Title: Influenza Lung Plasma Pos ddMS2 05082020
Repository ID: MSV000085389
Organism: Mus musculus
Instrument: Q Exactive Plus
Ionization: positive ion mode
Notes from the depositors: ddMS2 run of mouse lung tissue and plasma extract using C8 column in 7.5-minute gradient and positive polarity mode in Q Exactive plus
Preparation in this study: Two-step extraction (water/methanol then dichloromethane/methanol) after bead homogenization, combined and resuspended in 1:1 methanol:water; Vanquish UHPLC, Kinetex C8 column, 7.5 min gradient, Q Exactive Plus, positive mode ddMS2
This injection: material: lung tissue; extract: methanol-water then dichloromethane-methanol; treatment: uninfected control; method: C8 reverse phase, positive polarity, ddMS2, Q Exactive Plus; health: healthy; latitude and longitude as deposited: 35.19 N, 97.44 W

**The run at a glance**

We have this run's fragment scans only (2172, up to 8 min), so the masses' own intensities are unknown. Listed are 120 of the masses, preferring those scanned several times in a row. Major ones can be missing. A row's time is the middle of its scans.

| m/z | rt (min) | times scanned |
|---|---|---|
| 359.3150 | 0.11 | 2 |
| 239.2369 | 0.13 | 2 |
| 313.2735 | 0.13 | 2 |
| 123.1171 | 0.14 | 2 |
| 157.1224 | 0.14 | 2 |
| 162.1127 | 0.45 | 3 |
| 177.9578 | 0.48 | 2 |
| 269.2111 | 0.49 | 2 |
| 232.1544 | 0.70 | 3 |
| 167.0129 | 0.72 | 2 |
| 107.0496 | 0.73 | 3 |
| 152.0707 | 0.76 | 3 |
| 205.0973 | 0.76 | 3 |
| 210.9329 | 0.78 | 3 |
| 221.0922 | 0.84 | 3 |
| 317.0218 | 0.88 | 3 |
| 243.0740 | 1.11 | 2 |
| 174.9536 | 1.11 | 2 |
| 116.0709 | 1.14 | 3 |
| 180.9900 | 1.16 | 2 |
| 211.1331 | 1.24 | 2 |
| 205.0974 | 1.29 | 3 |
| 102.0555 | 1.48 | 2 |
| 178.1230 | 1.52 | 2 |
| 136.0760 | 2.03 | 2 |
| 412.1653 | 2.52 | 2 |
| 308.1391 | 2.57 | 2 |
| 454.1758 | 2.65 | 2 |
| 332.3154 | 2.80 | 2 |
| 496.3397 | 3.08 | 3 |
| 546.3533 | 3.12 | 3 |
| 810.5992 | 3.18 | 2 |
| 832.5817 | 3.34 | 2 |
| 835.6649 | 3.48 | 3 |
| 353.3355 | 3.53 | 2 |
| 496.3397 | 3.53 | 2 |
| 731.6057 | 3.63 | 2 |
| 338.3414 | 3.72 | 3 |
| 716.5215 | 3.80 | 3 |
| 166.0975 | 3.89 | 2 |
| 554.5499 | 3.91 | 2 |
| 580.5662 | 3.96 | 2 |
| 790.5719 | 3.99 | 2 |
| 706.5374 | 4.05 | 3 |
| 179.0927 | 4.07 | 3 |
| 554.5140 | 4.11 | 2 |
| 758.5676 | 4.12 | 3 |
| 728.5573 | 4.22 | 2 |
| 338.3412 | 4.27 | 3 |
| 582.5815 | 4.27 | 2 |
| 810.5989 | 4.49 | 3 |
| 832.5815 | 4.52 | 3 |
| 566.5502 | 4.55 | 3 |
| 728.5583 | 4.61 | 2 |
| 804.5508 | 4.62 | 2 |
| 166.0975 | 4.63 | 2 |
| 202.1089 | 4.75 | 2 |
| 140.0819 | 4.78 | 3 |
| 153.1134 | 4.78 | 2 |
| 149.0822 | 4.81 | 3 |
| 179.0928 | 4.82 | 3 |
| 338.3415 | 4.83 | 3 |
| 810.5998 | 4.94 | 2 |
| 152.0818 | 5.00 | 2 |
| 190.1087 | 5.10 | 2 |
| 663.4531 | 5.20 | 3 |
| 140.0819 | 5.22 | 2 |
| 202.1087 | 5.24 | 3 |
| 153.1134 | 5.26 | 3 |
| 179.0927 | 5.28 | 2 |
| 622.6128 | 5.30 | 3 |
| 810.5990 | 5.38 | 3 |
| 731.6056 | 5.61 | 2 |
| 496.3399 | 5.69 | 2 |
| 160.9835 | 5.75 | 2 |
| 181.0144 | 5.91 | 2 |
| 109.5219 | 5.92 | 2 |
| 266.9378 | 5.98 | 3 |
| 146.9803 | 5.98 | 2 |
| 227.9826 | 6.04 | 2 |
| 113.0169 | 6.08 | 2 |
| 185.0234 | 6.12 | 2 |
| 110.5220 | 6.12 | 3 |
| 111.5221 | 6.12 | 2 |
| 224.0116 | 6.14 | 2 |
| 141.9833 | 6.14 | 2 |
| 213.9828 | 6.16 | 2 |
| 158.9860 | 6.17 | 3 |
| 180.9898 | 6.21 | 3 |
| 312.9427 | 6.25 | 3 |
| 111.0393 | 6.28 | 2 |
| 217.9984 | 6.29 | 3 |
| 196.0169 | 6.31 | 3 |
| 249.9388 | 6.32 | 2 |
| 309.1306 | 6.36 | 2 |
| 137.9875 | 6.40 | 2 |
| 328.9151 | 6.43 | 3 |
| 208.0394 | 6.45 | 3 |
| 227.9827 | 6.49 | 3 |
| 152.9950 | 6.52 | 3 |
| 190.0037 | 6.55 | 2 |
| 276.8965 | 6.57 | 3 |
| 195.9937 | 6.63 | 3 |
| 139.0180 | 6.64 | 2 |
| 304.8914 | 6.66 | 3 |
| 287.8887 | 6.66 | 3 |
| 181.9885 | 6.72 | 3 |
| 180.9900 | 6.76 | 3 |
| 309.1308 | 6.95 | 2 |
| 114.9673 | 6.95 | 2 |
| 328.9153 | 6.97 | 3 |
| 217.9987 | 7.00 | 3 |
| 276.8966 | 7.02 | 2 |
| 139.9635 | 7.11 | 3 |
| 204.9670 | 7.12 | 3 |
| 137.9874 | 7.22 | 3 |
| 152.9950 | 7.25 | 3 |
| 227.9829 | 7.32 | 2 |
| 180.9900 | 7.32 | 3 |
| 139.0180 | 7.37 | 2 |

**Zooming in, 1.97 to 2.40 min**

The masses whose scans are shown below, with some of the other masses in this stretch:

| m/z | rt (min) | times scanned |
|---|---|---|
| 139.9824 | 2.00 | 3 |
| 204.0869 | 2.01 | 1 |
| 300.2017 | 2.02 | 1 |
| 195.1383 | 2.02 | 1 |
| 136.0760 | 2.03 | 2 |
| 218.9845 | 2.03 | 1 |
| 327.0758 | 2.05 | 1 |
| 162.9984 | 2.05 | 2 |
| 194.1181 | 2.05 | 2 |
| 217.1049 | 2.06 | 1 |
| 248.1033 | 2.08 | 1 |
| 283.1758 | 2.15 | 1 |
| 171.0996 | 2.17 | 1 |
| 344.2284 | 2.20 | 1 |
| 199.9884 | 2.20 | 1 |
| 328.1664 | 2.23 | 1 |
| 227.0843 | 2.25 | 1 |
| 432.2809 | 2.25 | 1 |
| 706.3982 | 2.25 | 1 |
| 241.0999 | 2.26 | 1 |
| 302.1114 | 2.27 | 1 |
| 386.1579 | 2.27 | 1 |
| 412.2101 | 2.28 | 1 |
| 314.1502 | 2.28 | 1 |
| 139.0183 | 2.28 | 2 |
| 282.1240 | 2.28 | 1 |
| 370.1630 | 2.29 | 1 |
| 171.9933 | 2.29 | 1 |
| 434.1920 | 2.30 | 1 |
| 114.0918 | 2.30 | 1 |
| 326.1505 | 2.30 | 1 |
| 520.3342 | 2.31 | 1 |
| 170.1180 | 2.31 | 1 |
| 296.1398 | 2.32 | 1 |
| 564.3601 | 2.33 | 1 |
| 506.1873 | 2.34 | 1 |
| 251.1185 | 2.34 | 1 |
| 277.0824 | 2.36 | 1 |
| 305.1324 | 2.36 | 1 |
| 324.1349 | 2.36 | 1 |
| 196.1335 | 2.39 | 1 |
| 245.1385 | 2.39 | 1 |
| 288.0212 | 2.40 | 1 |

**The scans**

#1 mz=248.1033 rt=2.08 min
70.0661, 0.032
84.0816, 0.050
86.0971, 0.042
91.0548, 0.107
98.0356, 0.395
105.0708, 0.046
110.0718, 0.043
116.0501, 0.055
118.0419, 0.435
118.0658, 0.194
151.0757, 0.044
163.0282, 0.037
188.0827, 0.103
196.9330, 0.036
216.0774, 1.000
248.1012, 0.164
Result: Tentative composition C12H14N3O3+.
Peak formulas, by exact mass:
  m/z 216.0774 C11H10N3O2+ (CH4O lost)
  m/z 188.0827 C10H10N3O+ (C2H4O2 lost)
  m/z 151.0757 C9H11O2+ (C3H3N3O lost)
  m/z 118.0658 C8H8N+ (C4H6N2O3 lost)
  m/z 118.0419 C8H6O+•
  m/z 116.0501 C8H6N+ (C4H8N2O3 lost)
  m/z 110.0718 C5H8N3+ (C7H6O3 lost)
  m/z 105.0708 C8H9+ (C4H5N3O3 lost)
  m/z 98.0356 C3H4N3O+ (C9H10O2 lost)
  m/z 91.0548 C7H7+ (C5H7N3O3 lost)
  m/z 84.0816 C5H10N+ (C7H4N2O3 lost)

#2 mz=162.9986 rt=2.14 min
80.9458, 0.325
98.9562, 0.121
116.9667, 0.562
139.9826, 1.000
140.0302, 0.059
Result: Likely inorganic or metal-containing ion.

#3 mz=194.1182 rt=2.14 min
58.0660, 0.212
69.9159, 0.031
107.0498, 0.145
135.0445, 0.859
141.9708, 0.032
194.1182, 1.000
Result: C11H16NO2+; most likely C11H16NO2 as [M]+. No structure assigned.
Possible structures for C11H16NO2 [M]+ (probability):
  57% (4-carboxyphenyl)methyl-trimethylazanium, C[N+](C)(C)Cc1ccc(C(=O)O)cc1
  6% (3-carboxyphenyl)methyl-trimethylazanium, C[N+](C)(C)Cc1cccc(C(=O)O)c1
  37% not listed
Peak formulas, by exact mass:
  m/z 194.1182 precursor
  m/z 135.0445 C8H7O2+ (C3H9N lost)
  m/z 107.0498 C7H7O+ (C4H9NO lost)
  m/z 58.0660 C3H8N+ (C8H8O2 lost)

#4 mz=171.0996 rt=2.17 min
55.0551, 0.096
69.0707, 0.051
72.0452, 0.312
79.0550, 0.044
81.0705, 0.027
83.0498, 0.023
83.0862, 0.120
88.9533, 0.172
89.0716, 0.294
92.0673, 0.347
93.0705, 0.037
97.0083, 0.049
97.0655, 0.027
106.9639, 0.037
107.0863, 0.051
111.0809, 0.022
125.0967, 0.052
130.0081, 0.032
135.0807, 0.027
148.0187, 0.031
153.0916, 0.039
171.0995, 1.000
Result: Tentative composition C7H16NaO3+. This ion alone may not settle the call.

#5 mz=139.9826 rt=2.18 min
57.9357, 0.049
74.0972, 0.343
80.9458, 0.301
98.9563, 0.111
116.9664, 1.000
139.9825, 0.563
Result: Likely inorganic or metal-containing ion.

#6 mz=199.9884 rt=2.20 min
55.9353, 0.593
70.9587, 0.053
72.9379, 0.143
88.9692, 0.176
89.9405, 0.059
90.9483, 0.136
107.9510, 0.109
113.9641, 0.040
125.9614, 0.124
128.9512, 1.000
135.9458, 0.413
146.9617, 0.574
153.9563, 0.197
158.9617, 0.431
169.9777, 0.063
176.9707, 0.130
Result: Likely inorganic or metal-containing ion.

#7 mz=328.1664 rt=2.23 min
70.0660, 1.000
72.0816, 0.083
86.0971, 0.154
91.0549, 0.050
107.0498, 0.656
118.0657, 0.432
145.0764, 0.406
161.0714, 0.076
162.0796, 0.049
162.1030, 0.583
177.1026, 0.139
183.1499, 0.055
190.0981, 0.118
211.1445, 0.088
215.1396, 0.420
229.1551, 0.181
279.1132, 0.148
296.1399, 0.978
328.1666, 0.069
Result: Fragments with one fitting formula: 162.1030 C9H12N3+, 145.0764 C9H9N2+, 118.0657 C8H8N+, 107.0498 C7H7O+, 91.0549 C7H7+, 86.0971 C5H12N+, 72.0816 C4H10N+, 70.0660 C4H8N+. Possible markers: 86.0971 (leucine or isoleucine immonium), 70.0660 (proline immonium). Tentative formulas, best first: C18H22N3O3+, score 0.14.

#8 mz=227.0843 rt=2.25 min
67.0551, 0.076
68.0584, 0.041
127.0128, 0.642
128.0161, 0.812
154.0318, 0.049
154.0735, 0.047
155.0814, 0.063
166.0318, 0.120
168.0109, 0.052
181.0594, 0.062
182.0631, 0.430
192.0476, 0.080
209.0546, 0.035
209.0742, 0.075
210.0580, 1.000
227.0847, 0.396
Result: Reads as iron adduct ion (FeC9H19N2O+).

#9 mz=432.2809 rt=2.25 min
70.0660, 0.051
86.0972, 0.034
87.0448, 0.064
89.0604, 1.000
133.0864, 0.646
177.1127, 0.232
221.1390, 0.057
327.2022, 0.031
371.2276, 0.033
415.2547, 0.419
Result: [M+NH4]+ of C18H38O10, probably Nonaethylene glycol, OCCOCCOCCOCCOCCOCCOCCOCCOCCO. Likely class: Organooxygen compounds.
Possible structures for C18H38O10 [M+NH4]+ (probability):
  88% Nonaethylene glycol, OCCOCCOCCOCCOCCOCCOCCOCCOCCO
  12% not listed
Peak formulas, by exact mass:
  m/z 415.2547 C18H39O10+ (NH3 lost)
  m/z 221.1390 C10H21O5+ (piece *CCOCCOCCOCCOCCO)
  m/z 177.1127 C8H17O4+ (piece *CCOCCOCCOCCO)
  m/z 133.0864 C6H13O3+ (piece *CCOCCOCCO)
  m/z 89.0604 C4H9O2+ (piece *CCOCCO)
  m/z 87.0448 C4H7O2+

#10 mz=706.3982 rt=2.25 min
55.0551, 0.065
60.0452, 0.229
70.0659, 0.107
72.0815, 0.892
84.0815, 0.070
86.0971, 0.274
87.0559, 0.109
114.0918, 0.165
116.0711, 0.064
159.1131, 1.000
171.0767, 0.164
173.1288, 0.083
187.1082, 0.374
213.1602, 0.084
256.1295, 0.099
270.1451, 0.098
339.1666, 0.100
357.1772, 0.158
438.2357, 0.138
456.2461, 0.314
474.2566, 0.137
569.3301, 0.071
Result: C30H56N7O12+; most likely C30H55N7O12 as [M+H]+. No structure assigned.
Possible structures for C30H55N7O12 [M+H]+ (probability):
  17% CC(C)CC(NC(=O)C(NC(=O)C(CO)NC(=O)C(NC(=O)C(NC(=O)C(N)CO)C(C)C)C(C)O)C(C)C)C(=O)NC(C(=O)O)C(C)O (in silico)
  83% not listed
Peak formulas, by exact mass:
  m/z 357.1772 C14H29O10+
  m/z 339.1666 C14H27O9+
  m/z 213.1602 C11H21N2O2+
  m/z 187.1082 C8H15N2O3+
  m/z 173.1288 C8H17N2O2+
  m/z 171.0767 C7H11N2O3+
  m/z 159.1131 C7H15N2O2+
  m/z 116.0711 C5H10NO2+
  m/z 114.0918 C6H12NO+
  m/z 87.0559 C3H7N2O+
  m/z 86.0971 C5H12N+
  m/z 84.0815 C5H10N+
  m/z 72.0815 C4H10N+
  m/z 70.0659 C4H8N+
  m/z 60.0452 C2H6NO+
  m/z 55.0551 C4H7+

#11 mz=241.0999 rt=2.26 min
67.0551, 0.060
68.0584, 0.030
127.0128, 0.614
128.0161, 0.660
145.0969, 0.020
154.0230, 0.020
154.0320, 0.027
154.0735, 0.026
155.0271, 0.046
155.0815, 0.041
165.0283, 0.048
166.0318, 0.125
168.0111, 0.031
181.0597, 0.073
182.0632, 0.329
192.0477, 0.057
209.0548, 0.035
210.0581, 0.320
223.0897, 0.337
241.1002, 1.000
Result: Reads as iron adduct ion (FeC10H21N2O+).

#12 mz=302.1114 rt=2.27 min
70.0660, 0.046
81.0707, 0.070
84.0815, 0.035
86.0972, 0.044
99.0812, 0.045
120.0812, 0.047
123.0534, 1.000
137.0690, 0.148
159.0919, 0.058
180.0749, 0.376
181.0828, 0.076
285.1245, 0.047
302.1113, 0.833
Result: Fragments with one fitting formula: 159.0919 C10H11N2+, 81.0707 C6H9+.

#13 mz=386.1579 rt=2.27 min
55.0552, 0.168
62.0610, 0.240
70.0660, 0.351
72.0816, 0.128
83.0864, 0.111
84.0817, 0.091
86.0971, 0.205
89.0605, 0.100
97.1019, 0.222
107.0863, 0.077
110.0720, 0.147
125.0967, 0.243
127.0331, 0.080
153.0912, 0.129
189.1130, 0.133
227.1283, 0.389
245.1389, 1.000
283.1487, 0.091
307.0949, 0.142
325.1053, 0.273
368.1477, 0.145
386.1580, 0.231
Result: A weak lead: LPE 9:1;O2, C14H28NO9P, [M+H]+.
Peak formulas, by exact mass:
  m/z 386.1580 precursor
  m/z 368.1477 C14H27NO8P+ (H2O lost)
  m/z 325.1053 C12H22O8P+ (C2H7NO lost)
  m/z 307.0949 C12H20O7P+
  m/z 245.1389 C12H21O5+ (C2H8NO4P lost)
  m/z 227.1283 C12H19O4+
  m/z 189.1130 C9H17O4+ (C5H12NO5P lost)
  m/z 153.0912 C9H13O2+
  m/z 125.0967 C8H13O+
  m/z 107.0863 C8H11+
  m/z 97.1019 C7H13+
  m/z 89.0605 C4H9O2+
  m/z 86.0971 C5H12N+
  m/z 84.0817 C5H10N+
  m/z 83.0864 C6H11+
  m/z 72.0816 C4H10N+
  m/z 70.0660 C4H8N+
  m/z 62.0610 C2H8NO+
  m/z 55.0552 C4H7+

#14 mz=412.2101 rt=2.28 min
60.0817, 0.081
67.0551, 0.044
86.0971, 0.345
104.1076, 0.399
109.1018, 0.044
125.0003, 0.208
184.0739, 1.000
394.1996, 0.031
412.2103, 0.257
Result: A weak lead: LPC 9:1;O, C17H34NO8P, [M+H]+.
Peak formulas, by exact mass:
  m/z 412.2103 precursor
  m/z 184.0739 C5H15NO4P+
  m/z 125.0003 C2H6O4P+
  m/z 109.1018 C8H13+
  m/z 104.1076 C5H14NO+
  m/z 86.0971 C5H12N+
  m/z 67.0551 C5H7+
  m/z 60.0817 C3H10N+

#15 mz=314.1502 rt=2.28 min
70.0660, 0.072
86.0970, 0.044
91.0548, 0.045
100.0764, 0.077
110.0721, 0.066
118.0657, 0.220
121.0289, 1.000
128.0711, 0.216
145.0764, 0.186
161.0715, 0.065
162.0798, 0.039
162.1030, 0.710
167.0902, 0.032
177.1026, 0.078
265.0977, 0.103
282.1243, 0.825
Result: The ion is C17H20N3O3+.
Peak formulas, by exact mass:
  m/z 282.1243 C16H16N3O2+ (CH4O lost)
  m/z 265.0977 C16H13N2O2+
  m/z 177.1026 C10H13N2O+ (C7H7NO2 lost)
  m/z 162.1030 C9H12N3+ (C8H8O3 lost)
  m/z 161.0715 C9H9N2O+ (C8H11NO2 lost)
  m/z 145.0764 C9H9N2+ (C8H11NO3 lost)
  m/z 128.0711 C6H10NO2+ (C11H10N2O lost)
  m/z 121.0289 C7H5O2+ (C10H15N3O lost)
  m/z 118.0657 C8H8N+ (C9H12N2O3 lost)
  m/z 110.0721 C5H8N3+
  m/z 100.0764 C5H10NO+
  m/z 91.0548 C7H7+
  m/z 86.0970 C5H12N+
  m/z 70.0660 C4H8N+

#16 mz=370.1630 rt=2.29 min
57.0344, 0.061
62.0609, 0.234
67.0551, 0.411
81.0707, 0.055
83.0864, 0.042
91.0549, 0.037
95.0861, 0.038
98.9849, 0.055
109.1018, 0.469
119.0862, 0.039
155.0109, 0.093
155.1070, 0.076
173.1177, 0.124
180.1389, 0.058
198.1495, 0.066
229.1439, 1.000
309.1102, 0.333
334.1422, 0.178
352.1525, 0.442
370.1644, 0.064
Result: A weak lead: LPE 9:1;O, C14H28NO8P, [M+H]+.
Peak formulas, by exact mass:
  m/z 370.1644 precursor
  m/z 352.1525 C14H27NO7P+ (H2O lost)
  m/z 334.1422 C14H25NO6P+ (2 H2O lost)
  m/z 309.1102 C12H22O7P+ (C2H7NO lost)
  m/z 229.1439 C12H21O4+ (C2H8NO4P lost)
  m/z 198.1495 C11H20NO2+ (C3H9O6P lost)
  m/z 180.1389 C11H18NO+
  m/z 173.1177 C9H17O3+ (C5H12NO5P lost)
  m/z 155.1070 C9H15O2+
  m/z 155.0109 C3H8O5P+
  m/z 109.1018 C8H13+
  m/z 98.9849 H4O4P+
  m/z 83.0864 C6H11+
  m/z 81.0707 C6H9+
  m/z 67.0551 C5H7+
  m/z 62.0609 C2H8NO+
  m/z 57.0344 C3H5O+

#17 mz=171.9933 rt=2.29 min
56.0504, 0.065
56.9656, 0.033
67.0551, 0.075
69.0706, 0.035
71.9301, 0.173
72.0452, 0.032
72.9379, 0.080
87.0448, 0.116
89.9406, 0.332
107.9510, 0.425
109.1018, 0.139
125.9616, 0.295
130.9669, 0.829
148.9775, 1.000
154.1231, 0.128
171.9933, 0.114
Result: Likely inorganic or metal-containing ion.

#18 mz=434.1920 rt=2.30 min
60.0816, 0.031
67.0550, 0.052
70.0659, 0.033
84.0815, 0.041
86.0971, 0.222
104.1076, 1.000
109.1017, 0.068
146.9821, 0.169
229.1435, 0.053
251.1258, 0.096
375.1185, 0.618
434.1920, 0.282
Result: Elutes with scan 14, and together they fit one molecule, C17H34NO8P, as [M+H]+ there and [M+Na]+ here. A weak lead: LPC 9:1;O, C17H34NO8P, [M+Na]+.
Peak formulas, by exact mass:
  m/z 434.1920 precursor
  m/z 375.1185 C14H25NaO8P+ (C3H9N lost)
  m/z 251.1258 C12H20NaO4+ (C5H14NO4P lost)
  m/z 146.9821 C2H5NaO4P+
  m/z 109.1017 C8H13+
  m/z 104.1076 C5H14NO+
  m/z 86.0971 C5H12N+
  m/z 84.0815 C5H10N+
  m/z 67.0550 C5H7+

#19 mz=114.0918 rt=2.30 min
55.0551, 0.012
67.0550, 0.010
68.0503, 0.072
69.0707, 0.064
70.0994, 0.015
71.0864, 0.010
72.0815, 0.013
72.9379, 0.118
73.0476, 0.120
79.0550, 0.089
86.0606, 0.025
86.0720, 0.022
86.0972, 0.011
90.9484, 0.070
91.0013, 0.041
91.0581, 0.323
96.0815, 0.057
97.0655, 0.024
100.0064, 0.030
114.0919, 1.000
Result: C6H12NO+; most likely C6H11NO as [M+H]+. No structure assigned.

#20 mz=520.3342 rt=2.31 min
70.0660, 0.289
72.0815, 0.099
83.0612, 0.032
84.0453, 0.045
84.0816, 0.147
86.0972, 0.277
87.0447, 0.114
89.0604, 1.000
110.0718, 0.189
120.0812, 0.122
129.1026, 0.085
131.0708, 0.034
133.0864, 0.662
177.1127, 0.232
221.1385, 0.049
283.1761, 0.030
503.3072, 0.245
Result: Tentative composition C22H50NO12+. Likely class: Organooxygen compounds.
Peak formulas, by exact mass:
  m/z 503.3072 C22H47O12+ (NH3 lost)
  m/z 177.1127 C8H17O4+
  m/z 133.0864 C6H13O3+
  m/z 89.0604 C4H9O2+
  m/z 87.0447 C4H7O2+

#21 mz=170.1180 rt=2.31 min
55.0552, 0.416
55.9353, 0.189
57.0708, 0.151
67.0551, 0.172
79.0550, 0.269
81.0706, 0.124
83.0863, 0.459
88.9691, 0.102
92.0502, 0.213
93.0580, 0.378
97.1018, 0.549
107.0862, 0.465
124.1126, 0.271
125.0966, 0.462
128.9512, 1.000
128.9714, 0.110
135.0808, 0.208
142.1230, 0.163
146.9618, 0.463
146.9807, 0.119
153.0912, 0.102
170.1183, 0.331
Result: C9H16NO2+; most likely C9H15NO2 as [M+H]+. No structure assigned.
Peak formulas, by exact mass:
  m/z 170.1183 precursor
  m/z 153.0912 C9H13O2+ (NH3 lost)
  m/z 142.1230 C8H16NO+ (CO lost)
  m/z 135.0808 C9H11O+ (H2O + NH3 lost)
  m/z 125.0966 C8H13O+ (CH3NO lost)
  m/z 124.1126 C8H14N+ (CH2O2 lost)
  m/z 107.0862 C8H11+ (CH5NO2 lost)
  m/z 97.1018 C7H13+ (C2H3NO2 lost)
  m/z 93.0580 C6H7N+•
  m/z 92.0502 C6H6N+
  m/z 83.0863 C6H11+ (C3H5NO2 lost)
  m/z 81.0706 C6H9+ (C3H7NO2 lost)
  m/z 79.0550 C6H7+ (C3H9NO2 lost)
  m/z 67.0551 C5H7+ (C4H9NO2 lost)
  m/z 57.0708 C4H9+ (C5H7NO2 lost)
  m/z 55.0552 C4H7+ (C5H9NO2 lost)

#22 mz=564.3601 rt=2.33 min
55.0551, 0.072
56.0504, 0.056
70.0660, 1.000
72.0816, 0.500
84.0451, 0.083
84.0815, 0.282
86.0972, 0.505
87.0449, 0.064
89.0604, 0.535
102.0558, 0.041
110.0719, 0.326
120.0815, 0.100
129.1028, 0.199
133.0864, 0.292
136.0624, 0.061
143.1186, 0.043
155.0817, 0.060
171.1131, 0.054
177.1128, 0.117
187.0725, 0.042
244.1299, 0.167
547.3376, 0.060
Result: The ion is C24H54NO13+. Likely class: Organooxygen compounds. A better scan would help confirm this.
Peak formulas, by exact mass:
  m/z 547.3376 C24H51O13+ (NH3 lost)
  m/z 177.1128 C8H17O4+
  m/z 133.0864 C6H13O3+
  m/z 89.0604 C4H9O2+
  m/z 87.0449 C4H7O2+
  m/z 55.0551 C4H7+

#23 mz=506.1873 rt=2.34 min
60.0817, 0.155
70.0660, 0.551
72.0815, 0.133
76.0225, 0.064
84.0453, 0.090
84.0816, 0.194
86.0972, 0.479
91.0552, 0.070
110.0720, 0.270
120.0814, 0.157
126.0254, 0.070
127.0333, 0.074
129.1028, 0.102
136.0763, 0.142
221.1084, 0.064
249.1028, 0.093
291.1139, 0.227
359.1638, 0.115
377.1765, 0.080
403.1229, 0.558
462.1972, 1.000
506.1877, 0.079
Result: Fragments with one fitting formula: 136.0763 C8H10NO+, 129.1028 C6H13N2O+, 120.0814 C8H10N+, 110.0720 C5H8N3+, 91.0552 C7H7+, 86.0972 C5H12N+, 84.0816 C5H10N+, 84.0453 C4H6NO+, 72.0815 C4H10N+, 70.0660 C4H8N+, 60.0817 C3H10N+. Possible markers: 120.0814 (phenylalanine immonium), 110.0720 (histidine immonium), 86.0972 (leucine or isoleucine immonium).

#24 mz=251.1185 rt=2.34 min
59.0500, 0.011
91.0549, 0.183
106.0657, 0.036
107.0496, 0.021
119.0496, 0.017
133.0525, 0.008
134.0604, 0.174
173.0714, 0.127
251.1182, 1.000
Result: C16H15N2O+; most likely C16H14N2O as [M+H]+. No structure assigned. Likely class: Azoles.
Possible structures for C16H14N2O [M+H]+ (probability):
  18% 4-(2-benzyl-1H-imidazol-5-yl)phenol, Oc1ccc(-c2cnc(Cc3ccccc3)[nH]2)cc1
  8% 3-(2-benzyl-1H-imidazol-5-yl)phenol, Oc1cccc(-c2cnc(Cc3ccccc3)[nH]2)c1
  4% Oc1ccccc1-c1cnc(Cc2ccccc2)[nH]1 (in silico)
  70% not listed
Peak formulas, by exact mass:
  m/z 251.1182 precursor
  m/z 173.0714 C10H9N2O+ (C6H6 lost)
  m/z 134.0604 C8H8NO+ (C8H7N lost)
  m/z 119.0496 C8H7O+ (C8H8N2 lost)
  m/z 107.0496 C7H7O+ (C9H8N2 lost)
  m/z 106.0657 C7H8N+ (C9H7NO lost)
  m/z 91.0549 C7H7+ (C9H8N2O lost)
  m/z 59.0500 C3H7O+ (C13H8N2 lost)

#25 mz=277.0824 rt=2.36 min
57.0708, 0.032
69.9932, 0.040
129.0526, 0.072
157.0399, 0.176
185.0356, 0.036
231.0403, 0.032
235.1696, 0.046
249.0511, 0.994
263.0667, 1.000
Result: Tentative formulas, best first: C13H13N2O5+, score 0.21.

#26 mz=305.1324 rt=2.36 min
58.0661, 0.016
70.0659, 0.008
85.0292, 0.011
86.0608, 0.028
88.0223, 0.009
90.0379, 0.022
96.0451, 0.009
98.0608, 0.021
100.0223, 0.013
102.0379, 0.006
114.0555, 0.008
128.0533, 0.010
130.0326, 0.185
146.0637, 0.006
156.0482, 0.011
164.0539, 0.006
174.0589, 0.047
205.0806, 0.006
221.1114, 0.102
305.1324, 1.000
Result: C16H21N2O2S+; most likely C16H20N2O2S as [M+H]+. No structure assigned.
Peak formulas, by exact mass:
  m/z 305.1324 precursor
  m/z 221.1114 C12H17N2S+ (C4H4O2 lost)
  m/z 174.0589 C7H12NO2S+ (C9H9N lost)
  m/z 156.0482 C7H10NOS+ (C9H11NO lost)
  m/z 130.0326 C5H8NOS+ (C11H13NO lost)
  m/z 128.0533 C6H10NS+ (C10H11NO2 lost)
  m/z 114.0555 C5H8NO2+ (C11H13NS lost)
  m/z 100.0223 C4H6NS+
  m/z 98.0608 C5H8NO+
  m/z 96.0451 C5H6NO+
  m/z 90.0379 C3H8NS+
  m/z 88.0223 C3H6NS+
  m/z 86.0608 C4H8NO+
  m/z 85.0292 C4H5O2+
  m/z 70.0659 C4H8N+
  m/z 58.0661 C3H8N+

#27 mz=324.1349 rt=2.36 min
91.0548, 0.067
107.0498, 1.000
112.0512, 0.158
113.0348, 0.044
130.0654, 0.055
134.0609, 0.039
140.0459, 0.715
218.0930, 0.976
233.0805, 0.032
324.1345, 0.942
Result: Tentative composition C18H18N3O3+.
Peak formulas, by exact mass:
  m/z 324.1345 precursor
  m/z 218.0930 C11H12N3O2+ (C7H6O lost)
  m/z 140.0459 C5H6N3O2+ (C13H12O lost)
  m/z 130.0654 C9H8N+ (C9H10N2O3 lost)
  m/z 113.0348 C4H5N2O2+
  m/z 112.0512 C4H6N3O+
  m/z 107.0498 C7H7O+
  m/z 91.0548 C7H7+

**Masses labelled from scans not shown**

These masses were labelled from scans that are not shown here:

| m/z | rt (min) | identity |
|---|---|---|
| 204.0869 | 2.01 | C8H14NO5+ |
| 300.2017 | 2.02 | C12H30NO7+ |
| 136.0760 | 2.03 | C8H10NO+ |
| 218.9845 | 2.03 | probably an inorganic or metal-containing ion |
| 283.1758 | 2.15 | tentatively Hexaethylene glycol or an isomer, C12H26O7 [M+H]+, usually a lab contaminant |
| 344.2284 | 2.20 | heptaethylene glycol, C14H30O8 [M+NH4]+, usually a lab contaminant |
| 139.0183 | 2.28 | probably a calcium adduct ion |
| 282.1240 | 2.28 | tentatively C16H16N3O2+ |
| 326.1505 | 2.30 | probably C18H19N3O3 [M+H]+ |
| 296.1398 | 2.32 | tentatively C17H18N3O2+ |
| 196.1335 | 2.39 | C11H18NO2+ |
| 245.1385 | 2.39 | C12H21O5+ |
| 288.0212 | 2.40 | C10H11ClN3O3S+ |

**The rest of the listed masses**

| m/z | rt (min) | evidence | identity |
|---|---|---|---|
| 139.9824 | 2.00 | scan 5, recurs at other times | probably an inorganic or metal-containing ion (perhaps background, or a peak's tail) |
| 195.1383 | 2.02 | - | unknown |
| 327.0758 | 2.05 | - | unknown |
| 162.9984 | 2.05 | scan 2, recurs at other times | probably an inorganic or metal-containing ion (perhaps background, or a peak's tail) |
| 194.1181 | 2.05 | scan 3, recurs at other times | probably C11H16NO2 [M]+ (perhaps background, or a peak's tail) |
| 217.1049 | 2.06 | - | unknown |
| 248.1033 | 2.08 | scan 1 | tentatively C12H14N3O3+ |
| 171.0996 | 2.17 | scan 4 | tentatively C7H16NaO3+ |
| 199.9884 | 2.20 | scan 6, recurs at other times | probably an inorganic or metal-containing ion (perhaps background, or a peak's tail) |
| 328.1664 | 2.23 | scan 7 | unknown |
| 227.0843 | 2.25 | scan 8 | probably an iron adduct ion |
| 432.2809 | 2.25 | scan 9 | likely Nonaethylene glycol, C18H38O10 [M+NH4]+, usually a lab contaminant |
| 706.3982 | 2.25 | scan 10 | probably C30H55N7O12 [M+H]+ |
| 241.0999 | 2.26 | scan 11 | probably an iron adduct ion |
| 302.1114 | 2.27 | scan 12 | unknown |
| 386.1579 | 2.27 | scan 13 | tentatively LPE 9:1;O2, C14H28NO9P [M+H]+ |
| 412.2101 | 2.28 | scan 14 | tentatively LPC 9:1;O, C17H34NO8P [M+H]+ |
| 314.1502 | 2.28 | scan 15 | C17H20N3O3+ |
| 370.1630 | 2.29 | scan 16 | tentatively LPE 9:1;O, C14H28NO8P [M+H]+ |
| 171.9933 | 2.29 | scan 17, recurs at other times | probably an inorganic or metal-containing ion (perhaps background, or a peak's tail) |
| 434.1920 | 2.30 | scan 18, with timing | probably [M+Na]+ of the molecule that gives 412.2101 (tentatively LPC 9:1;O) |
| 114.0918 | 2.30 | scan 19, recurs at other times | probably C6H11NO [M+H]+ (perhaps background, or a peak's tail) |
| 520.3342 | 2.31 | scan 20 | tentatively C22H50NO12+ |
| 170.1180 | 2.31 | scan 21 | probably C9H15NO2 [M+H]+ |
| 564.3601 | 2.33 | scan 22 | probably C24H54NO13+ |
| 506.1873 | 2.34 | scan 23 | unknown |
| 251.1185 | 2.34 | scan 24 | probably C16H14N2O [M+H]+ |
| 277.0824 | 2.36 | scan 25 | unknown |
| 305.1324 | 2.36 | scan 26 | probably C16H20N2O2S [M+H]+ |
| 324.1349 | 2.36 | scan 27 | tentatively C18H18N3O3+ |

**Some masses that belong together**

- At 2.28 min, 2 masses probably come from one molecule, tentatively LPC 9:1;O (C17H34NO8P): 412.2101 [M+H]+ and 434.1920 [M+Na]+.